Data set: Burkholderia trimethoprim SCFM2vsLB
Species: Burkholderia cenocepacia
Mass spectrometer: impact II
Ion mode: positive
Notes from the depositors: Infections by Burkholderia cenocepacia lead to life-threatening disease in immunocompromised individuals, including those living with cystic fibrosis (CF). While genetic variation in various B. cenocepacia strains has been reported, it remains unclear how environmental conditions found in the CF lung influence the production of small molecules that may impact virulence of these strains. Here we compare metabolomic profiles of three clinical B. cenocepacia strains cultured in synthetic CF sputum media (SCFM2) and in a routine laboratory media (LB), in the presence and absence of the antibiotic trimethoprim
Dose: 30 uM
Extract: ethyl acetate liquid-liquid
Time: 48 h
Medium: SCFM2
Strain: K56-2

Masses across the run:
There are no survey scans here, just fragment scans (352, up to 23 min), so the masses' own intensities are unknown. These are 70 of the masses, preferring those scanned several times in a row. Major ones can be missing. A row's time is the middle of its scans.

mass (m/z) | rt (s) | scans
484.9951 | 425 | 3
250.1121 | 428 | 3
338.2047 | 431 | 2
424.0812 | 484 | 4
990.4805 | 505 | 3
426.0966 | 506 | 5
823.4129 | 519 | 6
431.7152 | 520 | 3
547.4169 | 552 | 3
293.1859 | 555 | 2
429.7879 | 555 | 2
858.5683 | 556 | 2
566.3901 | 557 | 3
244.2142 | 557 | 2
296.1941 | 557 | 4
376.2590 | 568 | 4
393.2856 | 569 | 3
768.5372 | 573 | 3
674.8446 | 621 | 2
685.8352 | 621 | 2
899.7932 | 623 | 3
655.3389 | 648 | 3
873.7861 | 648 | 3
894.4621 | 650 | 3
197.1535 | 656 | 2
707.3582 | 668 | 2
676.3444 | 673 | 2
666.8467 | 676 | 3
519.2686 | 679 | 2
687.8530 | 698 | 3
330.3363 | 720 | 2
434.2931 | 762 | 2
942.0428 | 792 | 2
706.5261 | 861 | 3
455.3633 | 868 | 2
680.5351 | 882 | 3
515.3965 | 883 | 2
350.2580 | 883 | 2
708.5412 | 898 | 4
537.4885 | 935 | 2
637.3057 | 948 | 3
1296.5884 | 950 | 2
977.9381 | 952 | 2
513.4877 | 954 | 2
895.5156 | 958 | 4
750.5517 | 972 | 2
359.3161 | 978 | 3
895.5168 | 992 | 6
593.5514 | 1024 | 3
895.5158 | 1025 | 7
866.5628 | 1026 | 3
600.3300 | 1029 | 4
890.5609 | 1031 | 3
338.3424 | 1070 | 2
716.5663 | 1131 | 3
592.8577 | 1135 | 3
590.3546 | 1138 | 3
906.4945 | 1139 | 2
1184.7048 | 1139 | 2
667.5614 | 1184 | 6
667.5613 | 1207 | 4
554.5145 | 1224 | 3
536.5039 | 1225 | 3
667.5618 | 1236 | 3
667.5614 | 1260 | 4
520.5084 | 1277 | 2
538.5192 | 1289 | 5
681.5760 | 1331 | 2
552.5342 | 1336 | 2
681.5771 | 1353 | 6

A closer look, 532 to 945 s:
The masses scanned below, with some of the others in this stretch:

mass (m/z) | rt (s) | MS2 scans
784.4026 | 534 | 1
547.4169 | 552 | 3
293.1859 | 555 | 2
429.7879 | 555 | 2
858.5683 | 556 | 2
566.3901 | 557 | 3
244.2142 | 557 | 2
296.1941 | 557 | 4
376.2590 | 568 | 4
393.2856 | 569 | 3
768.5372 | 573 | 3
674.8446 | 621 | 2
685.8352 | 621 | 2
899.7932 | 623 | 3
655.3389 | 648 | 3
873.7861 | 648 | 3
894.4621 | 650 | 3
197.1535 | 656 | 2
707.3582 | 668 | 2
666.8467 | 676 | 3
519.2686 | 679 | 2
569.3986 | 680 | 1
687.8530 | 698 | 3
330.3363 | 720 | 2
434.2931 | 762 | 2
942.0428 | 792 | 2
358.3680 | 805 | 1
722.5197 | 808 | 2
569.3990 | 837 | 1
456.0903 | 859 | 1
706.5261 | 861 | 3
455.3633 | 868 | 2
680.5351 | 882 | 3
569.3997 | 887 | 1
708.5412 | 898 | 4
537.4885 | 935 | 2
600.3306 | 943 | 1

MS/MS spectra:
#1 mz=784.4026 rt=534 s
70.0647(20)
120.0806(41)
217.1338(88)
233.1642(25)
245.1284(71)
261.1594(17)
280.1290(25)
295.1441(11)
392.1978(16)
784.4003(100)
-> Likely formula C42H53N7O8 ([M+H]+, ion C42H54N7O8+). Estimated probability 0.97.
Peak formulas, by exact mass:
- 784.4003 = precursor
- 295.1441 = C18H19N2O2+
- 261.1594 = C15H21N2O2+
- 245.1284 = C14H17N2O2+
- 233.1642 = C14H21N2O+
- 217.1338 = C13H17N2O+
- 120.0806 = C8H10N+
- 70.0647 = C4H8N+

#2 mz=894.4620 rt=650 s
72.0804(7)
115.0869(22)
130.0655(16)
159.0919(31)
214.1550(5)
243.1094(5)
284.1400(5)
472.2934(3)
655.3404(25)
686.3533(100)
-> Low-mass fragments fit 115.0869 C5H11N2O+, 72.0804 C4H10N+. No confident formula. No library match.

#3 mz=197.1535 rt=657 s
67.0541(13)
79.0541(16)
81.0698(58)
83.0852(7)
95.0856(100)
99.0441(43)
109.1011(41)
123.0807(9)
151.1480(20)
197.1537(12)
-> Ion formula C12H21O2+; adduct and structure open. Estimated probability 1.00.
Peak formulas, by exact mass:
- 197.1537 = precursor
- 151.1480 = C11H19+
- 123.0807 = C8H11O+
- 109.1011 = C8H13+
- 99.0441 = C5H7O2+
- 95.0856 = C7H11+
- 83.0852 = C6H11+
- 81.0698 = C6H9+
- 79.0541 = C6H7+
- 67.0541 = C5H7+

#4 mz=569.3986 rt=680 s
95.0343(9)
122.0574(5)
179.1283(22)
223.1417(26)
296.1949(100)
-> Tentative composition C26H54N6NaO6+. Estimated probability 0.76.

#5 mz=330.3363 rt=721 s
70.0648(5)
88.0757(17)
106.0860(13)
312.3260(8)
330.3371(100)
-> Ion formula C20H44NO2+; adduct and structure open. Estimated probability 1.00.
Peak formulas, by exact mass:
- 330.3371 = precursor
- 312.3260 = C20H42NO+

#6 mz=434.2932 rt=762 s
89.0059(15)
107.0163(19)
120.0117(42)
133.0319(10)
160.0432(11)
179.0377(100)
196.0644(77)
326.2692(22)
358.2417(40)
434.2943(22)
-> Likely formula C22H43NO5S ([M+H]+, ion C22H44NO5S+). Estimated probability 0.95. Class: Carboxylic acids and derivatives.
Peak formulas, by exact mass:
- 434.2943 = precursor
- 358.2417 = C19H36NO3S+
- 326.2692 = C19H36NO3+
- 196.0644 = C6H14NO4S+
- 179.0377 = C6H11O4S+
- 160.0432 = C6H10NO2S+
- 133.0319 = C5H9O2S+
- 120.0117 = C3H6NO2S+
- 107.0163 = C3H7O2S+
- 89.0059 = C3H5OS+
Ranked candidates for C22H43NO5S [M+H]+:
- CCCCCCCCCCCCCCCC(=O)NC(CSCC(O)CO)C(=O)O (0.50)
- CCCCCCCCCCCCCCCC(=O)NC(CSC(CO)CO)C(=O)O (0.09)
- other (0.41)

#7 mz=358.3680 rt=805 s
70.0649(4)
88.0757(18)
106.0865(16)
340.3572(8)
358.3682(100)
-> Ion formula C22H48NO2+; adduct and structure open. Estimated probability 1.00.
Peak formulas, by exact mass:
- 358.3682 = precursor
- 340.3572 = C22H46NO+

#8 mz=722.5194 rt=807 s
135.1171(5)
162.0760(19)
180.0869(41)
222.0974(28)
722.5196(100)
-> Ion formula C41H72NO9+; adduct and structure open. Estimated probability 1.00. Class: Prenol lipids.
Peak formulas, by exact mass:
- 722.5196 = precursor
- 222.0974 = C8H16NO6+
- 180.0869 = C6H14NO5+
- 162.0760 = C6H12NO4+
- 135.1171 = C10H15+

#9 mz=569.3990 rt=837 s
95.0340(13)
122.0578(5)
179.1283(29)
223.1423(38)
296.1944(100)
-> Tentative composition C26H54N6NaO6+. Estimated probability 0.76.

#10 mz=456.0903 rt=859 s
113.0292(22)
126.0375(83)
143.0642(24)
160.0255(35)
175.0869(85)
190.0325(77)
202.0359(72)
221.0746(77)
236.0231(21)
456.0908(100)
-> Formula candidates: C18H22N3O7S2+ 0.15. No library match.

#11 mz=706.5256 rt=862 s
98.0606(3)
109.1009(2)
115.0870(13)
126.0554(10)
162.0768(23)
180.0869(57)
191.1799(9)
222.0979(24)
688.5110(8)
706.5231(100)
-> Likely formula C41H71NO8 ([M+H]+, ion C41H72NO8+). Estimated probability 0.96. Class: Prenol lipids.
Peak formulas, by exact mass:
- 706.5231 = precursor
- 688.5110 = C41H70NO7+
- 222.0979 = C8H16NO6+
- 191.1799 = C14H23+
- 180.0869 = C6H14NO5+
- 162.0768 = C6H12NO4+
- 126.0554 = C6H8NO2+
- 109.1009 = C8H13+
- 98.0606 = C5H8NO+

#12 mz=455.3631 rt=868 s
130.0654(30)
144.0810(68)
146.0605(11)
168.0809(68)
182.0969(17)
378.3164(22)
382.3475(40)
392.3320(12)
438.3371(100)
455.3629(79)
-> Likely formula C29H46N2O2 ([M+H]+, ion C29H47N2O2+). Estimated probability 0.96.
Peak formulas, by exact mass:
- 455.3629 = precursor
- 438.3371 = C29H44NO2+
- 392.3320 = C28H42N+
- 382.3475 = C27H44N+
- 378.3164 = C27H40N+
- 182.0969 = C13H12N+
- 168.0809 = C12H10N+
- 146.0605 = C9H8NO+
- 144.0810 = C10H10N+
- 130.0654 = C9H8N+
Ranked candidates for C29H46N2O2 [M+H]+:
- CCCCCCCCCCCCCCCCCC1NC(C(=O)O)Cc2c1[nH]c1ccccc21 (in silico) (0.20)
- other (0.80)

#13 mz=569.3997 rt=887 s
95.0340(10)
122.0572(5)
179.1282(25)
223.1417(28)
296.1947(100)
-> Tentative composition C26H54N6NaO6+. Estimated probability 0.76.

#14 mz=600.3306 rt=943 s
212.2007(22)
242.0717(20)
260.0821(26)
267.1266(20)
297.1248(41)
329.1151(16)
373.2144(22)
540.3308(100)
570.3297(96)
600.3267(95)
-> Formula candidates: C30H51NO9P+ 0.17; C37H46NO6+ 0.10. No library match.

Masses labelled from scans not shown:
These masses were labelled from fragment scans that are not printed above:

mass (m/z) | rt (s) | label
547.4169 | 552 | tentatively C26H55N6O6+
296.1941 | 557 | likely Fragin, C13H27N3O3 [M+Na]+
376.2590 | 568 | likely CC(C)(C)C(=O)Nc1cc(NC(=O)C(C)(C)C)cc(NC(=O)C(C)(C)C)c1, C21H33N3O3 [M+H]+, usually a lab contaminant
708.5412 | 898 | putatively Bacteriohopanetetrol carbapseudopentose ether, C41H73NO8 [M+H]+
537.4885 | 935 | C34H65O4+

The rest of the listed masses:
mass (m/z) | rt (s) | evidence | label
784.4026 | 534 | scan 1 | probably C42H53N7O8 [M+H]+
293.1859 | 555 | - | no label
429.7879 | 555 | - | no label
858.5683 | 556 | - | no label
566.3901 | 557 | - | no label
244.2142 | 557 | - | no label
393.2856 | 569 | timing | probably [M+NH4]+ of the molecule that gives 376.2590 (C21H33N3O3), usually a lab contaminant
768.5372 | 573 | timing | probably [2M+NH4]+ of the molecule that gives 376.2590 (C21H33N3O3), usually a lab contaminant
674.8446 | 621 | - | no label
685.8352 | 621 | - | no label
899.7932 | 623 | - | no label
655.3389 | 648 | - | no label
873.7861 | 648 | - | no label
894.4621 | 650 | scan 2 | no label
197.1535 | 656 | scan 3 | C12H21O2+
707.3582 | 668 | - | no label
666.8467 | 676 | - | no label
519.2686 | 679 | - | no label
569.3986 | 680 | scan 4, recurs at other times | tentatively C26H54N6NaO6+ (perhaps background, or a peak's tail)
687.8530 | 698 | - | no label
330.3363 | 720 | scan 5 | C20H44NO2+
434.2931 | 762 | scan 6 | probably C22H43NO5S [M+H]+
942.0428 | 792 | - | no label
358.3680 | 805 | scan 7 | C22H48NO2+
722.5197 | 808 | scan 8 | C41H72NO9+
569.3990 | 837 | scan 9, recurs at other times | tentatively C26H54N6NaO6+ (perhaps background, or a peak's tail)
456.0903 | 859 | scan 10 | no label
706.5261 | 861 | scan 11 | probably C41H71NO8 [M+H]+
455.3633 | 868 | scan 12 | probably C29H46N2O2 [M+H]+
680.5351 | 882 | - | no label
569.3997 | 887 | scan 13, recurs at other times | tentatively C26H54N6NaO6+ (perhaps background, or a peak's tail)
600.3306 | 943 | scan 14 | no label

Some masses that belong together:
- At 568 s, 3 masses probably come from one molecule, likely CC(C)(C)C(=O)Nc1cc(NC(=O)C(C)(C)C)cc(NC(=O)C(C)(C)C)c1 (C21H33N3O3), usually a lab contaminant: 376.2590 [M+H]+, 393.2856 [M+NH4]+ and 768.5372 [2M+NH4]+.